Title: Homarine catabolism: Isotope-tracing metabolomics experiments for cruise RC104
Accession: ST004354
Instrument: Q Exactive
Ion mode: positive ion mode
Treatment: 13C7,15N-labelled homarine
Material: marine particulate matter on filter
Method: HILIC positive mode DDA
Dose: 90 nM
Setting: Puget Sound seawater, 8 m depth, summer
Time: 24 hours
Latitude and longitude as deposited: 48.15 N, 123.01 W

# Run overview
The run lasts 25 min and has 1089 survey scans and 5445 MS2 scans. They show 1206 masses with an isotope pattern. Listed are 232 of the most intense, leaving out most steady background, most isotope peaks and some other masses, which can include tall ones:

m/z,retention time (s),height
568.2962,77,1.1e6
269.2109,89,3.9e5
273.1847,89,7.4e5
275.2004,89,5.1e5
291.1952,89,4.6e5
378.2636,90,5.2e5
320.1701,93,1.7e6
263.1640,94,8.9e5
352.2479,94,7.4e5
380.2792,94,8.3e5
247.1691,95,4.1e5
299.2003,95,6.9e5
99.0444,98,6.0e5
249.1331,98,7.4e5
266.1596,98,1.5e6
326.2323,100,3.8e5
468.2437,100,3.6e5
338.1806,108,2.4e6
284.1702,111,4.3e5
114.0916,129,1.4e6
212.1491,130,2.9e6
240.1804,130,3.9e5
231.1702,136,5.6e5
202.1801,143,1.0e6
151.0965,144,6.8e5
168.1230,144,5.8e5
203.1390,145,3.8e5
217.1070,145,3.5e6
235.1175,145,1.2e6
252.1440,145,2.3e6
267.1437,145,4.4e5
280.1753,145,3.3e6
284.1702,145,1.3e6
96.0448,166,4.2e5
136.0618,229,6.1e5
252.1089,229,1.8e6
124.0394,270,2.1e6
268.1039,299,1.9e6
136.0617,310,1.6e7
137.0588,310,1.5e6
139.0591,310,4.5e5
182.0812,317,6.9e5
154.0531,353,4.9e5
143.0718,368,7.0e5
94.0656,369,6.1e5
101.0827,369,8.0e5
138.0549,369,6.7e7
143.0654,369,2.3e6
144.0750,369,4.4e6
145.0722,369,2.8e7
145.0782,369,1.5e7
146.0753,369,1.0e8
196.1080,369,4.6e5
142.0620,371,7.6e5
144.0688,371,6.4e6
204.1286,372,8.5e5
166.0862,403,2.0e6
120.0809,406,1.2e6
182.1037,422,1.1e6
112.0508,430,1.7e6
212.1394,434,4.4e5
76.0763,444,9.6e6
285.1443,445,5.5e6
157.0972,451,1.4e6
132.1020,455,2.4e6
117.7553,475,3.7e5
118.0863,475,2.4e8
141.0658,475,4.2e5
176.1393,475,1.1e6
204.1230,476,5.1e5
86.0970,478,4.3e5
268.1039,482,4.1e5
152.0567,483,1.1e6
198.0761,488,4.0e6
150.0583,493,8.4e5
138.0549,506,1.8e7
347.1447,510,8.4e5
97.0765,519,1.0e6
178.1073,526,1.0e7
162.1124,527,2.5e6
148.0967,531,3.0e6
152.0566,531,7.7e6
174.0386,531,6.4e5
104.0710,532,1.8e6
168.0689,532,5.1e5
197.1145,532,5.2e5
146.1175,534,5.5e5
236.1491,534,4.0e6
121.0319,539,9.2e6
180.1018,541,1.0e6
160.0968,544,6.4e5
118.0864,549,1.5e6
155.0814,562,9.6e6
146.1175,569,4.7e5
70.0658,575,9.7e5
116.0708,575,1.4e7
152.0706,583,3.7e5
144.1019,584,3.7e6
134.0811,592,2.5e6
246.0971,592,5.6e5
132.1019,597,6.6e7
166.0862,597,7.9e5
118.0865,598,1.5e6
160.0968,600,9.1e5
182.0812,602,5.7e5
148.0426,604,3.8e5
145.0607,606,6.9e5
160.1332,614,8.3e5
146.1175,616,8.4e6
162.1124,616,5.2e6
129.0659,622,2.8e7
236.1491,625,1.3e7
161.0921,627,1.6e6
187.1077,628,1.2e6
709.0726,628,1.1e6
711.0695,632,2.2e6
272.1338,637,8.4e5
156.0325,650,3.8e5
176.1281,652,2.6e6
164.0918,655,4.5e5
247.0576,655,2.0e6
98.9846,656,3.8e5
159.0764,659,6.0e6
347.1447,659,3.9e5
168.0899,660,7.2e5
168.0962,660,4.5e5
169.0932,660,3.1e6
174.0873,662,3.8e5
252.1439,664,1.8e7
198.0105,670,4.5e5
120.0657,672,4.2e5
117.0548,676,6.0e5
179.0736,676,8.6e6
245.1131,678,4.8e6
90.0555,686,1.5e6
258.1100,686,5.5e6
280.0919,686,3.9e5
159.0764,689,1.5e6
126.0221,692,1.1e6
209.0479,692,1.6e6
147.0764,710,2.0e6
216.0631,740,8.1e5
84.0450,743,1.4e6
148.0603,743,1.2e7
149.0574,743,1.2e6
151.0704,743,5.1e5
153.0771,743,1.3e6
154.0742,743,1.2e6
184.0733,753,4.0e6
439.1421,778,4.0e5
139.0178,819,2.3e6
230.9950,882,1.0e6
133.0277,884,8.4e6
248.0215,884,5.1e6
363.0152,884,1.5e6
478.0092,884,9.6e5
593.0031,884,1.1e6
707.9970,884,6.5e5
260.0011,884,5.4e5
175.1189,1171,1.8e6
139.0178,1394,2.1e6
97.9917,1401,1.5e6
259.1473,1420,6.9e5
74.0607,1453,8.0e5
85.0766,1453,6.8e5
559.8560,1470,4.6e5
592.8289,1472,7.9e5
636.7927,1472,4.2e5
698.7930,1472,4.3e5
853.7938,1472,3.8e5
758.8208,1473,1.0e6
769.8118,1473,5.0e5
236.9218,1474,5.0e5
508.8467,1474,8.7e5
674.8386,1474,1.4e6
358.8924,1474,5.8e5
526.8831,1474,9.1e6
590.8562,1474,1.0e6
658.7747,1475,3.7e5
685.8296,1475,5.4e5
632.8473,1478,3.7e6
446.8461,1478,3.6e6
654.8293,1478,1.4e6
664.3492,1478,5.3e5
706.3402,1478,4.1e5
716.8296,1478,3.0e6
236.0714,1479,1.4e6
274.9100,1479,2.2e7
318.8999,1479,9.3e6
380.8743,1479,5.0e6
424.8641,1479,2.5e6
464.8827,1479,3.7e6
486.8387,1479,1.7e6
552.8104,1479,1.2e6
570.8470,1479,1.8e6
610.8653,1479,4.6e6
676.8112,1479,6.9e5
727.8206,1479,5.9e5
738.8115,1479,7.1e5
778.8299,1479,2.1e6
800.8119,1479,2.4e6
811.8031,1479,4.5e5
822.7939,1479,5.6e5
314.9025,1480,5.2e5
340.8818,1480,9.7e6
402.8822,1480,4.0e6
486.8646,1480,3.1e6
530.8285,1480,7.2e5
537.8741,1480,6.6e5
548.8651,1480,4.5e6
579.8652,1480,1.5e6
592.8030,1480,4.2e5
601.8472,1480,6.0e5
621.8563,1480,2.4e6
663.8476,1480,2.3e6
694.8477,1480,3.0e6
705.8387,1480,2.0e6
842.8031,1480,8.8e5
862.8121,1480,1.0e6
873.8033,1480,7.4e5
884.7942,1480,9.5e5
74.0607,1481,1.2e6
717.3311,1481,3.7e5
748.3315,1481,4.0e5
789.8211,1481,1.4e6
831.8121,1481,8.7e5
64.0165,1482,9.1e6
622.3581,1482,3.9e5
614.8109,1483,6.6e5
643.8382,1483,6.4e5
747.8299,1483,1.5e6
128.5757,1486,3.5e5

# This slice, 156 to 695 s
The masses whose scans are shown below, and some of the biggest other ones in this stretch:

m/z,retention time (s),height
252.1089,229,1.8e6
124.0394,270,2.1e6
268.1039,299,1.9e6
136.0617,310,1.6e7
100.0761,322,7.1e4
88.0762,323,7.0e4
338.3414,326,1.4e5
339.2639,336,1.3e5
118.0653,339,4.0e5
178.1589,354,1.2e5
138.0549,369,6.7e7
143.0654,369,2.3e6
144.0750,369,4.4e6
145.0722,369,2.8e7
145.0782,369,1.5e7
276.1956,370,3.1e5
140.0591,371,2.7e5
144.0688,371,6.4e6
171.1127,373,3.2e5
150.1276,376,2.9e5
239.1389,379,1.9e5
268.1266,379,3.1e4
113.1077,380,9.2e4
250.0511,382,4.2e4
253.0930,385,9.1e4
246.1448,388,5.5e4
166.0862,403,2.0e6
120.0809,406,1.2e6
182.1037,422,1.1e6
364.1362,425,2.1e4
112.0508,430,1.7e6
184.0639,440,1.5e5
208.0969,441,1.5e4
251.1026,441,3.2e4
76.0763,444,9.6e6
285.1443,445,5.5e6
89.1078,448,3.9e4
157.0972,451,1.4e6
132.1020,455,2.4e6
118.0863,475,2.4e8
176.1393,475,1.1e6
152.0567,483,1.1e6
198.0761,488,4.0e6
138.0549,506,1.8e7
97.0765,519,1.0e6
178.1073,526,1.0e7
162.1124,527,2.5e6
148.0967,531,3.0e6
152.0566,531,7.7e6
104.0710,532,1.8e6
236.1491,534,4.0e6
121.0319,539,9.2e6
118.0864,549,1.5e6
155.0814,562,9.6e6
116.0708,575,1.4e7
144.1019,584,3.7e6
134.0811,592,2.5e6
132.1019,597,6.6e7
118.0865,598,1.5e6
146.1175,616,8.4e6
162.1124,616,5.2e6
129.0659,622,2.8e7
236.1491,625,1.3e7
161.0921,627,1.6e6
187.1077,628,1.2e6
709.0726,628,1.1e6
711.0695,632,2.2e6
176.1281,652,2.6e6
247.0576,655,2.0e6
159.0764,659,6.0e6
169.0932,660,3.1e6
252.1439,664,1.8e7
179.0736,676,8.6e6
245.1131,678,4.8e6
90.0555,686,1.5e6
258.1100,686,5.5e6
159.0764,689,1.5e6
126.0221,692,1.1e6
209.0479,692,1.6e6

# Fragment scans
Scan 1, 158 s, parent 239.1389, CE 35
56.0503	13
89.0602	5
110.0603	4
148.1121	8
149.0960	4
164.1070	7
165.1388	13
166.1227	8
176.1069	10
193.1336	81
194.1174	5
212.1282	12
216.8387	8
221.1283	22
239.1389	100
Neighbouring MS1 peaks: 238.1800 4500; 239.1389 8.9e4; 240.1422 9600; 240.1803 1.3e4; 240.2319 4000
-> Ion formula C12H19N2O3+; adduct and structure open. Class: Carboxylic acids and derivatives.
Candidates for C12H18N2O3 [M+H]+, with the chance of each:
- O=C(O)C1C2CNCC(C2)C2CCCC(=O)N21: 4%
- 2-amino-6-(2-formyl-5-methylpyrrol-1-yl)hexanoic acid, Cc1ccc(C=O)n1CCCCC(N)C(=O)O (in silico): 4%
- O=C(O)C1CC2(CN1)CC1(CCCC1)NC2=O: 3%
- not listed: 89%
Peak assignments:
- m/z 56.0503 C3H6N+
- m/z 110.0603 C6H8NO+
- m/z 148.1121 C10H14N+ loss of C2H5NO3
- m/z 149.0960 C10H13O+ loss of C2H6N2O2
- m/z 164.1070 C10H14NO+ loss of C2H5NO2
- m/z 165.1388 C10H17N2+ loss of C2H2O3
- m/z 166.1227 C10H16NO+ loss of C2H3NO2
- m/z 176.1069 C11H14NO+ loss of CH5NO2
- m/z 193.1336 C11H17N2O+ loss of CH2O2
- m/z 194.1174 C11H16NO2+ loss of CH3NO
- m/z 212.1282 C11H18NO3+ loss of HCN
- m/z 221.1283 C12H17N2O2+ loss of H2O
- m/z 239.1389 C12H19N2O3+ (precursor)

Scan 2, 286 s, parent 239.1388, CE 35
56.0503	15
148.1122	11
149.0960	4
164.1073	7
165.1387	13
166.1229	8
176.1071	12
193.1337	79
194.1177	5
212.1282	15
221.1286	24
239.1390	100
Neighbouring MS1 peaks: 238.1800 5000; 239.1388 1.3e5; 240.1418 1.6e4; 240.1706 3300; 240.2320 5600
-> Ion formula C12H19N2O3+; adduct and structure open. Class: Carboxylic acids and derivatives.
Peak assignments:
- m/z 56.0503 C3H6N+
- m/z 148.1122 C10H14N+ loss of C2H5NO3
- m/z 149.0960 C10H13O+ loss of C2H6N2O2
- m/z 164.1073 C10H14NO+ loss of C2H5NO2
- m/z 165.1387 C10H17N2+ loss of C2H2O3
- m/z 166.1229 C10H16NO+ loss of C2H3NO2
- m/z 176.1071 C11H14NO+ loss of CH5NO2
- m/z 193.1337 C11H17N2O+ loss of CH2O2
- m/z 194.1177 C11H16NO2+ loss of CH3NO
- m/z 212.1282 C11H18NO3+ loss of HCN
- m/z 221.1286 C12H17N2O2+ loss of H2O
- m/z 239.1390 C12H19N2O3+ (precursor)

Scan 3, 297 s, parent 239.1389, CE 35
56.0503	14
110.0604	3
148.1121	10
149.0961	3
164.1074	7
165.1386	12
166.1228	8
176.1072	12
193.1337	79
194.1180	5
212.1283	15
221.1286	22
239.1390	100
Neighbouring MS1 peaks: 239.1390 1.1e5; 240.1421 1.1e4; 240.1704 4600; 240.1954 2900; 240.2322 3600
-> Ion formula C12H19N2O3+; adduct and structure open. Class: Carboxylic acids and derivatives.
Peak assignments:
- m/z 56.0503 C3H6N+
- m/z 110.0604 C6H8NO+
- m/z 148.1121 C10H14N+ loss of C2H5NO3
- m/z 149.0961 C10H13O+ loss of C2H6N2O2
- m/z 164.1074 C10H14NO+ loss of C2H5NO2
- m/z 165.1386 C10H17N2+ loss of C2H2O3
- m/z 166.1228 C10H16NO+ loss of C2H3NO2
- m/z 176.1072 C11H14NO+ loss of CH5NO2
- m/z 193.1337 C11H17N2O+ loss of CH2O2
- m/z 194.1180 C11H16NO2+ loss of CH3NO
- m/z 212.1283 C11H18NO3+ loss of HCN
- m/z 221.1286 C12H17N2O2+ loss of H2O
- m/z 239.1390 C12H19N2O3+ (precursor)

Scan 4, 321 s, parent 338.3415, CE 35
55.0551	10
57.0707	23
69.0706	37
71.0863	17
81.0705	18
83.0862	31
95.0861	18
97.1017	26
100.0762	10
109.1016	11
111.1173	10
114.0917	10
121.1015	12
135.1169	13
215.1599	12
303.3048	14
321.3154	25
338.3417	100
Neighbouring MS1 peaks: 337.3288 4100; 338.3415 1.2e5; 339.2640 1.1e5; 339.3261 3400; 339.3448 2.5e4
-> Probably FA 22:1 amide, C22H43NO, as [M+H]+.
Peak assignments:
- m/z 55.0551 C4H7+
- m/z 57.0707 C4H9+
- m/z 69.0706 C5H9+
- m/z 71.0863 C5H11+
- m/z 81.0705 C6H9+
- m/z 83.0862 C6H11+
- m/z 95.0861 C7H11+
- m/z 97.1017 C7H13+
- m/z 100.0762 C5H10NO+
- m/z 109.1016 C8H13+
- m/z 111.1173 C8H15+
- m/z 114.0917 C6H12NO+
- m/z 121.1015 C9H13+
- m/z 135.1169 C10H15+
- m/z 303.3048 C22H39+ loss of H2O + NH3
- m/z 321.3154 C22H41O+ loss of NH3
- m/z 338.3417 C22H44NO+ (precursor)

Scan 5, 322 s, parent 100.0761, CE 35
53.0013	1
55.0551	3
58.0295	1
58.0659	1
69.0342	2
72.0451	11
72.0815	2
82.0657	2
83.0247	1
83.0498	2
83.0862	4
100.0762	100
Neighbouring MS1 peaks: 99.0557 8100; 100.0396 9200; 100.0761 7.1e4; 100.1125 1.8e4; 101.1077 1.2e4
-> Likely formula C5H9NO ([M+H]+, ion C5H10NO+).
Candidates for C5H9NO [M+H]+, with the chance of each:
- Butyl isocyanate, CCCCN=C=O: 17%
- 4-ethylazetidin-2-one, CCC1CC(=O)N1: 7%
- not listed: 76%
Peak assignments:
- m/z 55.0551 C4H7+ loss of CH3NO
- m/z 58.0295 C2H4NO+ loss of C3H6
- m/z 58.0659 C3H8N+ loss of C2H2O
- m/z 69.0342 C4H5O+ loss of CH5N
- m/z 72.0451 C3H6NO+ loss of C2H4
- m/z 72.0815 C4H10N+ loss of CO
- m/z 82.0657 C5H8N+ loss of H2O
- m/z 83.0498 C5H7O+ loss of NH3
- m/z 100.0762 C5H10NO+ (precursor)

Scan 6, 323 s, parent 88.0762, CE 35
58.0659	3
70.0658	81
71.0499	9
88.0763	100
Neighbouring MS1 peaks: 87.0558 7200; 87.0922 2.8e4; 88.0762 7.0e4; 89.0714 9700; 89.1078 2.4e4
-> Neutral losses: NH3 to 71.0499, H2O to 70.0658. By mass alone: 71.0499 C4H7O+, 70.0658 C4H8N+.

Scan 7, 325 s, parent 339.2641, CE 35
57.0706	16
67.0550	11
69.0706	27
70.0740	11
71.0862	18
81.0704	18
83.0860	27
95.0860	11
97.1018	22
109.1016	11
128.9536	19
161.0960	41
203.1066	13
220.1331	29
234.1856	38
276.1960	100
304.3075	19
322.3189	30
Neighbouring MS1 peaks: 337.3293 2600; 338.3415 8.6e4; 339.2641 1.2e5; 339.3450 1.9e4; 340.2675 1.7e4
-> By mass alone: 109.1016 C8H13+, 97.1018 C7H13+, 95.0860 C7H11+, 83.0860 C6H11+, 81.0704 C6H9+, 71.0862 C5H11+, 69.0706 C5H9+, 57.0706 C4H9+.

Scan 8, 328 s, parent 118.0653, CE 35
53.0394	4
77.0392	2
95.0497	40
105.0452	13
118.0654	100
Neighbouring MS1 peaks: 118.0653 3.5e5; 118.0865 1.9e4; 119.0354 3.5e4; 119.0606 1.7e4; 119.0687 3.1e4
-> Best ion formula, uncertain: C8H8N+.

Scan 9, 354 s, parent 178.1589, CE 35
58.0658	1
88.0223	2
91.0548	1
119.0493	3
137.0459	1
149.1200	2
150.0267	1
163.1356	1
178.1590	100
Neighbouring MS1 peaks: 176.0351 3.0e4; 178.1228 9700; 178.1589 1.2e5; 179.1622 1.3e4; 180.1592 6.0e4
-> Best ion formula, uncertain: C12H20N+.

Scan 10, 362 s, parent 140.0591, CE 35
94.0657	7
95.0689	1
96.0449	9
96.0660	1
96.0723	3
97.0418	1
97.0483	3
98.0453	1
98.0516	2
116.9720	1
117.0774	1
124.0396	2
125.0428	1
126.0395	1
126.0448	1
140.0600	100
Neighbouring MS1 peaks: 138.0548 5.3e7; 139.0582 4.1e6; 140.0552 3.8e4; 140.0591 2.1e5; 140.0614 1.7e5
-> By mass alone: 124.0396 C6H6NO2+, 96.0449 C5H6NO+, 94.0657 C6H8N+.

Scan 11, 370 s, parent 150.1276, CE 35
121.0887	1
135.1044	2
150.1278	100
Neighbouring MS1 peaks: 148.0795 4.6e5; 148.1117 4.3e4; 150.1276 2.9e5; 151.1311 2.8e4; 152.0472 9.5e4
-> Ion formula C10H16N+; adduct and structure open.
Peak assignments:
- m/z 121.0887 C8H11N+•
- m/z 135.1044 C9H13N+•
- m/z 150.1278 C10H16N+ (precursor)

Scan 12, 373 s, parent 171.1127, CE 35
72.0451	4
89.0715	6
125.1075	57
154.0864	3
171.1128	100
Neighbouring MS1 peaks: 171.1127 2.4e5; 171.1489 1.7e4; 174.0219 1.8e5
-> Ion formula C8H15N2O2+; adduct and structure open.
Peak assignments:
- m/z 72.0451 C3H6NO+ loss of C5H9NO
- m/z 89.0715 C3H9N2O+ loss of C5H6O
- m/z 125.1075 C7H13N2+ loss of CH2O2
- m/z 154.0864 C8H12NO2+ loss of NH3
- m/z 171.1128 C8H15N2O2+ (precursor)

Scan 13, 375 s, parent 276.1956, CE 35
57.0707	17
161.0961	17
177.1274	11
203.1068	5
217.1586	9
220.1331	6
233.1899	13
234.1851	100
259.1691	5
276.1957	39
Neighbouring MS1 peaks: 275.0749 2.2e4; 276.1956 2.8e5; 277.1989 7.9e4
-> Ion formula C17H26NO2+; adduct and structure open.
Candidates for C17H25NO2 [M+H]+, with the chance of each:
- CC(C)(C)c1cc(C2CC(=O)N2)cc(C(C)(C)C)c1O (in silico): 10%
- 3-(3,5-ditert-butyl-2-hydroxyphenyl)prop-2-enamide, CC(C)(C)c1cc(C=CC(N)=O)c(O)c(C(C)(C)C)c1: 3%
- not listed: 87%
Peak assignments:
- m/z 57.0707 C4H9+
- m/z 161.0961 C11H13O+
- m/z 177.1274 C12H17O+ loss of C5H9NO
- m/z 203.1068 C13H15O2+ loss of C4H11N
- m/z 217.1586 C15H21O+ loss of C2H5NO
- m/z 220.1331 C13H18NO2+ loss of C4H8
- m/z 233.1899 C16H25O+ loss of HNCO
- m/z 234.1851 C15H24NO+ loss of C2H2O
- m/z 259.1691 C17H23O2+ loss of NH3
- m/z 276.1957 C17H26NO2+ (precursor)

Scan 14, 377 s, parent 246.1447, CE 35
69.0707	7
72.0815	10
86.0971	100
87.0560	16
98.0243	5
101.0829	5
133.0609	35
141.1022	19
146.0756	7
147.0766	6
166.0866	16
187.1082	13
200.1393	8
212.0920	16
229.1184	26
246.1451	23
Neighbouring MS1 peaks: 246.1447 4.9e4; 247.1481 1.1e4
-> Likely formula C10H19N3O4 ([M+H]+, ion C10H20N3O4+).
Peak assignments:
- m/z 69.0707 C5H9+
- m/z 72.0815 C4H10N+
- m/z 86.0971 C5H12N+
- m/z 87.0560 C3H7N2O+
- m/z 98.0243 C4H4NO2+
- m/z 133.0609 C4H9N2O3+
- m/z 141.1022 C7H13N2O+
- m/z 147.0766 C5H11N2O3+ loss of C5H9NO
- m/z 166.0866 C9H12NO2+
- m/z 187.1082 C8H15N2O3+ loss of C2H5NO
- m/z 200.1393 C9H18N3O2+ loss of CH2O2
- m/z 229.1184 C10H17N2O4+ loss of NH3
- m/z 246.1451 C10H20N3O4+ (precursor)

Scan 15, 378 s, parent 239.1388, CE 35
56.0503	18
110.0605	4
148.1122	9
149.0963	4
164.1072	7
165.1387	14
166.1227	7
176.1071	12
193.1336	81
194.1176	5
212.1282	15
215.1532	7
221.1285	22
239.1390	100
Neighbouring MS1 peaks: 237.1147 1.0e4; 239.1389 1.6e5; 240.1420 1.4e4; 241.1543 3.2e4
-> Ion formula C12H19N2O3+; adduct and structure open. Class: Carboxylic acids and derivatives.
Peak assignments:
- m/z 56.0503 C3H6N+
- m/z 110.0605 C6H8NO+
- m/z 148.1122 C10H14N+ loss of C2H5NO3
- m/z 149.0963 C10H13O+ loss of C2H6N2O2
- m/z 164.1072 C10H14NO+ loss of C2H5NO2
- m/z 165.1387 C10H17N2+ loss of C2H2O3
- m/z 166.1227 C10H16NO+ loss of C2H3NO2
- m/z 176.1071 C11H14NO+ loss of CH5NO2
- m/z 193.1336 C11H17N2O+ loss of CH2O2
- m/z 194.1176 C11H16NO2+ loss of CH3NO
- m/z 212.1282 C11H18NO3+ loss of HCN
- m/z 221.1285 C12H17N2O2+ loss of H2O
- m/z 239.1390 C12H19N2O3+ (precursor)

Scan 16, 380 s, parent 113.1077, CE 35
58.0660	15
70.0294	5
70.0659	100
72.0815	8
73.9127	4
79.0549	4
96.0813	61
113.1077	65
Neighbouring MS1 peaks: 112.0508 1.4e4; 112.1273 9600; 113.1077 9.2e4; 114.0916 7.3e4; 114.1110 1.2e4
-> Likely formula C6H12N2 ([M+H]+, ion C6H13N2+).
Peak assignments:
- m/z 58.0660 C3H8N+ loss of C3H5N
- m/z 70.0659 C4H8N+ loss of C2H5N
- m/z 72.0815 C4H10N+ loss of C2H3N
- m/z 96.0813 C6H10N+ loss of NH3
- m/z 113.1077 C6H13N2+ (precursor)

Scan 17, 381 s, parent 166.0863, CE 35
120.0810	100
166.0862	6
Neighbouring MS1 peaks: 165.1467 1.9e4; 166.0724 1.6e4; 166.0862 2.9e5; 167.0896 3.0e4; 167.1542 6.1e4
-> Level 2: Phenylalanine | C9H11NO2 | [M+H]+ | NC(Cc1ccccc1)C(=O)O. Belongs to Organic acids and derivatives / Carboxylic acids and derivatives.
Peak assignments:
- m/z 120.0810 C8H10N+ loss of CH2O2
- m/z 166.0862 C9H12NO2+ (precursor)

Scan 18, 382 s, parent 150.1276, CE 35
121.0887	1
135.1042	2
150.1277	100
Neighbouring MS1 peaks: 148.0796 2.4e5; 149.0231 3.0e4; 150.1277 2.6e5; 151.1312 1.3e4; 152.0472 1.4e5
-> Ion formula C10H16N+; adduct and structure open.
Peak assignments:
- m/z 121.0887 C8H11N+•
- m/z 135.1042 C9H13N+•
- m/z 150.1277 C10H16N+ (precursor)

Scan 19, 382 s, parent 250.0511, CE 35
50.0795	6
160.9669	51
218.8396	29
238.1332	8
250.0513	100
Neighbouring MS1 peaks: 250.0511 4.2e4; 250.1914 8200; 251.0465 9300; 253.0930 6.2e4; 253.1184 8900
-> Ion formula C7H17KNO4S+; adduct and structure open. This ion alone may not settle the call.
Peak assignments:
- m/z 160.9669 C3H6KO3S+ loss of C4H11NO
- m/z 250.0513 C7H17KNO4S+ (precursor)

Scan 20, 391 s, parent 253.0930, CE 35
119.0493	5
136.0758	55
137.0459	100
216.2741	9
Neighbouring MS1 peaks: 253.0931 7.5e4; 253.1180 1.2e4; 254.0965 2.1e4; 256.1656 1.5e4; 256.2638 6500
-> Tentatively Deoxyinosine, O=c1[nH]cnc2c1ncn2C1CC(O)C(CO)O1 or a related isomer (C10H12N4O4, [M+H]+).
Candidates for C10H12N4O4 [M+H]+, with the chance of each:
- Deoxyinosine, O=c1[nH]cnc2c1ncn2C1CC(O)C(CO)O1: 36%
- not listed: 64%
Peak assignments:
- m/z 119.0493 C8H7O+
- m/z 136.0758 C8H10NO+
- m/z 137.0459 C5H5N4O+

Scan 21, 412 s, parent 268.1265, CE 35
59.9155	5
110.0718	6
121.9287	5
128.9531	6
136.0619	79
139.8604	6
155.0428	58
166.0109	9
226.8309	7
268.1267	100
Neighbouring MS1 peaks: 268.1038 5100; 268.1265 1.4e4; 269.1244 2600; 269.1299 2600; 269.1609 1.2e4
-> Likely formula C10H19N3O4 ([M+Na]+, ion C10H19N3NaO4+). Class: Carboxylic acids and derivatives.
Candidates for C10H19N3O4 [M+Na]+, with the chance of each:
- Ile-Asn, CCC(C)C(N)C(=O)NC(CC(N)=O)C(=O)O: 9%
- leucylasparagine, CC(C)CC(N)C(=O)NC(CC(N)=O)C(=O)O: 5%
- not listed: 86%
Peak assignments:
- m/z 110.0718 C5H8N3+
- m/z 155.0428 C4H8N2NaO3+
- m/z 166.0109 C5H5NNaO4+
- m/z 268.1267 C10H19N3NaO4+ (precursor)

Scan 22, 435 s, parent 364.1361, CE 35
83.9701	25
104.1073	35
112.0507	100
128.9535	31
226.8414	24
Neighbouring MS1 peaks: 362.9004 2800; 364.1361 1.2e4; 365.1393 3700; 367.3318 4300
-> By mass alone: 112.0507 C4H6N3O+, 104.1073 C5H14NO+.

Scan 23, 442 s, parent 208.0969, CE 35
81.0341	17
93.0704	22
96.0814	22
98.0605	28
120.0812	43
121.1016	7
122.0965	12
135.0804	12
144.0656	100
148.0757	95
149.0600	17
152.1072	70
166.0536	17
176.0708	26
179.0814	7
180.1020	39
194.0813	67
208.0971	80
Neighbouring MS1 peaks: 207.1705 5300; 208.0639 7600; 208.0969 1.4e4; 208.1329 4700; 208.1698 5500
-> Ion formula C11H14NO3+; adduct and structure open.
Peak assignments:
- m/z 81.0341 C5H5O+
- m/z 93.0704 C7H9+
- m/z 96.0814 C6H10N+
- m/z 98.0605 C5H8NO+
- m/z 120.0812 C8H10N+ loss of C3H4O3
- m/z 121.1016 C9H13+ loss of C2HNO3
- m/z 122.0965 C8H12N+ loss of C3H2O3
- m/z 135.0804 C9H11O+ loss of C2H3NO2
- m/z 144.0656 C6H10NO3+ loss of C5H4
- m/z 148.0757 C9H10NO+ loss of C2H4O2
- m/z 149.0600 C9H9O2+ loss of C2H5NO
- m/z 152.1072 C9H14NO+ loss of C2O2
- m/z 176.0708 C10H10NO2+ loss of CH4O
- m/z 180.1020 C10H14NO2+ loss of CO
- m/z 194.0813 C10H12NO3+ loss of CH2
- m/z 208.0971 C11H14NO3+ (precursor)

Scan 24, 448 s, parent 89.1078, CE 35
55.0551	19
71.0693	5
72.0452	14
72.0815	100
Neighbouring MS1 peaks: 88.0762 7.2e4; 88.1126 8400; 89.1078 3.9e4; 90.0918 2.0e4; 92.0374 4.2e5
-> Neutral losses: NH3 to 72.0815. By mass alone: 72.0815 C4H10N+.

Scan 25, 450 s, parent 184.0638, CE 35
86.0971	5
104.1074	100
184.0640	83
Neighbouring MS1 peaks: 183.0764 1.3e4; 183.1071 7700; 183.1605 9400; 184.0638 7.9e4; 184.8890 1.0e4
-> [M+H]+ of C5H13NO4S, probably choline sulfate, C[N+](C)(C)CCOS(=O)(=O)[O-]. Class: Organic sulfuric acids and derivatives.
Candidates for C5H13NO4S [M+H]+, with the chance of each:
- choline sulfate, C[N+](C)(C)CCOS(=O)(=O)[O-]: 81%
- not listed: 19%
Peak assignments:
- m/z 86.0971 C5H12N+ loss of H2O4S
- m/z 104.1074 C5H14NO+ choline
- m/z 184.0640 C5H14NO4S+ (precursor)

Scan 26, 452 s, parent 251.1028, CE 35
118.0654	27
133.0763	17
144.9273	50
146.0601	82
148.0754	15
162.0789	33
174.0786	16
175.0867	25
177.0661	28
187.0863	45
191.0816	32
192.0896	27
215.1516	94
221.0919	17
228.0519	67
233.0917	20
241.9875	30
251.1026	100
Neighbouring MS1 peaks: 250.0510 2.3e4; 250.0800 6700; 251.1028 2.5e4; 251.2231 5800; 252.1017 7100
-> Best ion formula, uncertain: C12H15N2O4+.
Peak assignments:
- m/z 118.0654 C8H8N+
- m/z 133.0763 C8H9N2+
- m/z 146.0601 C9H8NO+
- m/z 148.0754 C9H10NO+
- m/z 162.0789 C9H10N2O+•
- m/z 174.0786 C10H10N2O+•
- m/z 175.0867 C10H11N2O+ loss of C2H4O3
- m/z 177.0661 C9H9N2O2+ loss of C3H6O2
- m/z 187.0863 C11H11N2O+ loss of CH2O2 + H2O
- m/z 191.0816 C10H11N2O2+ loss of C2H4O2
- m/z 192.0896 C10H12N2O2+•
- m/z 221.0919 C11H13N2O3+ loss of CH2O
- m/z 251.1026 C12H15N2O4+ (precursor)

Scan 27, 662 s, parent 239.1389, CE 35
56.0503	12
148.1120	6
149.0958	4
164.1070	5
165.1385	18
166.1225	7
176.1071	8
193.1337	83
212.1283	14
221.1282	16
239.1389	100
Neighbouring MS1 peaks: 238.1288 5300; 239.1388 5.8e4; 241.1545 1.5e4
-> Ion formula C12H19N2O3+; adduct and structure open. Class: Carboxylic acids and derivatives.
Candidates for C12H18N2O3 [M+H]+, with the chance of each:
- O=C(O)C1C2CNCC(C2)C2CCCC(=O)N21: 4%
- 2-amino-6-(2-formyl-5-methylpyrrol-1-yl)hexanoic acid, Cc1ccc(C=O)n1CCCCC(N)C(=O)O (in silico): 4%
- O=C(O)C1CC2(CN1)CC1(CCCC1)NC2=O: 3%
- not listed: 89%
Peak assignments:
- m/z 56.0503 C3H6N+
- m/z 148.1120 C10H14N+ loss of C2H5NO3
- m/z 149.0958 C10H13O+ loss of C2H6N2O2
- m/z 164.1070 C10H14NO+ loss of C2H5NO2
- m/z 165.1385 C10H17N2+ loss of C2H2O3
- m/z 166.1225 C10H16NO+ loss of C2H3NO2
- m/z 176.1071 C11H14NO+ loss of CH5NO2
- m/z 193.1337 C11H17N2O+ loss of CH2O2
- m/z 212.1283 C11H18NO3+ loss of HCN
- m/z 221.1282 C12H17N2O2+ loss of H2O
- m/z 239.1389 C12H19N2O3+ (precursor)

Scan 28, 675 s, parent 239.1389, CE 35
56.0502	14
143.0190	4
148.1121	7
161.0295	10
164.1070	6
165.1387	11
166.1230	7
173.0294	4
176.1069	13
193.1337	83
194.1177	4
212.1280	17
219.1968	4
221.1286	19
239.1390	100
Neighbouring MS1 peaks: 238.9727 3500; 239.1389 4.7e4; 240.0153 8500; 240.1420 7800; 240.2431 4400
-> Ion formula C12H19N2O3+; adduct and structure open. Class: Carboxylic acids and derivatives.
Candidates for C12H18N2O3 [M+H]+, with the chance of each:
- O=C(O)C1C2CNCC(C2)C2CCCC(=O)N21: 4%
- 2-amino-6-(2-formyl-5-methylpyrrol-1-yl)hexanoic acid, Cc1ccc(C=O)n1CCCCC(N)C(=O)O (in silico): 4%
- O=C(O)C1CC2(CN1)CC1(CCCC1)NC2=O: 3%
- not listed: 89%
Peak assignments:
- m/z 56.0502 C3H6N+
- m/z 148.1121 C10H14N+ loss of C2H5NO3
- m/z 164.1070 C10H14NO+ loss of C2H5NO2
- m/z 165.1387 C10H17N2+ loss of C2H2O3
- m/z 166.1230 C10H16NO+ loss of C2H3NO2
- m/z 176.1069 C11H14NO+ loss of CH5NO2
- m/z 193.1337 C11H17N2O+ loss of CH2O2
- m/z 194.1177 C11H16NO2+ loss of CH3NO
- m/z 212.1280 C11H18NO3+ loss of HCN
- m/z 221.1286 C12H17N2O2+ loss of H2O
- m/z 239.1390 C12H19N2O3+ (precursor)

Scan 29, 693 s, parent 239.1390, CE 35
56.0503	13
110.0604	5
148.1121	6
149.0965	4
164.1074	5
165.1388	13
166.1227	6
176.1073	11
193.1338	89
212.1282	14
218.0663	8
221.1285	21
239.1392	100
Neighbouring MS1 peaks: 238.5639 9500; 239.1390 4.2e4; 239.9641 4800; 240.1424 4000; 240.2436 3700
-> Ion formula C12H19N2O3+; adduct and structure open. Class: Carboxylic acids and derivatives.
Peak assignments:
- m/z 56.0503 C3H6N+
- m/z 110.0604 C6H8NO+
- m/z 148.1121 C10H14N+ loss of C2H5NO3
- m/z 149.0965 C10H13O+ loss of C2H6N2O2
- m/z 164.1074 C10H14NO+ loss of C2H5NO2
- m/z 165.1388 C10H17N2+ loss of C2H2O3
- m/z 166.1227 C10H16NO+ loss of C2H3NO2
- m/z 176.1073 C11H14NO+ loss of CH5NO2
- m/z 193.1338 C11H17N2O+ loss of CH2O2
- m/z 212.1282 C11H18NO3+ loss of HCN
- m/z 221.1285 C12H17N2O2+ loss of H2O
- m/z 239.1392 C12H19N2O3+ (precursor)

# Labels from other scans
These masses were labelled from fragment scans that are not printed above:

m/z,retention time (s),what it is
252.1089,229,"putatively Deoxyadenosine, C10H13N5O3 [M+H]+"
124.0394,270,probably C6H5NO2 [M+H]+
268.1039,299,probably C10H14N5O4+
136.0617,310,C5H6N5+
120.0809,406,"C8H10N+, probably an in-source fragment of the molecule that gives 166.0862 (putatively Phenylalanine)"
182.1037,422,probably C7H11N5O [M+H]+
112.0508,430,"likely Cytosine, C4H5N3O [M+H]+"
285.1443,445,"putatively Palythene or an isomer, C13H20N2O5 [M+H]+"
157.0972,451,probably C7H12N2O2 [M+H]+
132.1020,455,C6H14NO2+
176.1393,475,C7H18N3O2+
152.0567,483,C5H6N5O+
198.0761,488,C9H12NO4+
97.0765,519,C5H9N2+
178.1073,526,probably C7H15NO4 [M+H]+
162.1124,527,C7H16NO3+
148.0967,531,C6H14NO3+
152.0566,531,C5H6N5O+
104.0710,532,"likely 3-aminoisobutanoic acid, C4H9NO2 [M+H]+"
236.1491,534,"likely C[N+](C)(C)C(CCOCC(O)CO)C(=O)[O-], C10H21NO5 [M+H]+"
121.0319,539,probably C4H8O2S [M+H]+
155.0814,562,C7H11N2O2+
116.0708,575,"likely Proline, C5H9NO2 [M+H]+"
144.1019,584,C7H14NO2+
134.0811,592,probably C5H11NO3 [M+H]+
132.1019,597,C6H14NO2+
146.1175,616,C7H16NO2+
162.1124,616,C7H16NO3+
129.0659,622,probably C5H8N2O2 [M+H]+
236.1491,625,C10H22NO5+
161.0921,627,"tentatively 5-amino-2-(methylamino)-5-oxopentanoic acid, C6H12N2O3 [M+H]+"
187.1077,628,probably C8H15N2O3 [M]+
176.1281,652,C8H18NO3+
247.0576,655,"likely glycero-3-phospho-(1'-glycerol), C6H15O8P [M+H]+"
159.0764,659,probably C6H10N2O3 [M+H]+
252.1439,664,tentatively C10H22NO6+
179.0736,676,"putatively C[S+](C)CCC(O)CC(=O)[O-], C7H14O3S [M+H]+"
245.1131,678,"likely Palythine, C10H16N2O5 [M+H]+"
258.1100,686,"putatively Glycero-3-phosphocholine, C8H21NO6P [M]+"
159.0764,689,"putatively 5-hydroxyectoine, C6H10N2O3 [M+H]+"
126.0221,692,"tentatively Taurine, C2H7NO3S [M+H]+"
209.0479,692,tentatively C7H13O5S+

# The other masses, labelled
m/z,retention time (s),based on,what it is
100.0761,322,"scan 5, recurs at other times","probably C5H9NO [M+H]+ (perhaps background, or a peak's tail)"
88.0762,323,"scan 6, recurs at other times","not assigned (perhaps background, or a peak's tail)"
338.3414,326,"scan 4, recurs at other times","likely FA 22:1 amide, C22H43NO [M+H]+, usually a lab contaminant (perhaps background, or a peak's tail)"
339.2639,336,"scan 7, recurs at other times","not assigned (perhaps background, or a peak's tail)"
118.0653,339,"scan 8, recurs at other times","tentatively C8H8N+ (perhaps background, or a peak's tail)"
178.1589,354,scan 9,tentatively C12H20N+
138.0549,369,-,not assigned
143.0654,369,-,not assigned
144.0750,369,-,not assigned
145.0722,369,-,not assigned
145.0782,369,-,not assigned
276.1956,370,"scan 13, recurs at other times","C17H26NO2+ (perhaps background, or a peak's tail)"
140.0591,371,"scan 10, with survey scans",probably an isotope peak of 138.0549
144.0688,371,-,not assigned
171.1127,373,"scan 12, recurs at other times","C8H15N2O2+ (perhaps background, or a peak's tail)"
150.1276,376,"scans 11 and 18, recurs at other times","C10H16N+ (perhaps background, or a peak's tail)"
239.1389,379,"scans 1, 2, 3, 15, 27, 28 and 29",C12H19N2O3+
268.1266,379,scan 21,probably C10H19N3O4 [M+Na]+
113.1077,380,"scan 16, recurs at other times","probably C6H12N2 [M+H]+ (perhaps background, or a peak's tail)"
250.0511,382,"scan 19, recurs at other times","probably C7H17KNO4S+ (perhaps background, or a peak's tail)"
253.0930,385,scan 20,"tentatively Deoxyinosine or an isomer, C10H12N4O4 [M+H]+"
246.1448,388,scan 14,probably C10H19N3O4 [M+H]+
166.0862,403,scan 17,"putatively Phenylalanine, C9H11NO2 [M+H]+"
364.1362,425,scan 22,not assigned
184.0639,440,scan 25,"likely choline sulfate, C5H13NO4S [M+H]+"
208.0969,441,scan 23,C11H14NO3+
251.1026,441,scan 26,tentatively C12H15N2O4+
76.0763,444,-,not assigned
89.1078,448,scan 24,not assigned
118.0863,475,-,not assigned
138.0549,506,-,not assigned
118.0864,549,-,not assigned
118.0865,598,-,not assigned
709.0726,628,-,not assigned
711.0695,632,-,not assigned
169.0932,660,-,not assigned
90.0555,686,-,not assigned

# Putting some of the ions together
- At 403 s, 2 masses probably come from one molecule, putatively Phenylalanine (C9H11NO2): 166.0862 [M+H]+ and 120.0809 fragment.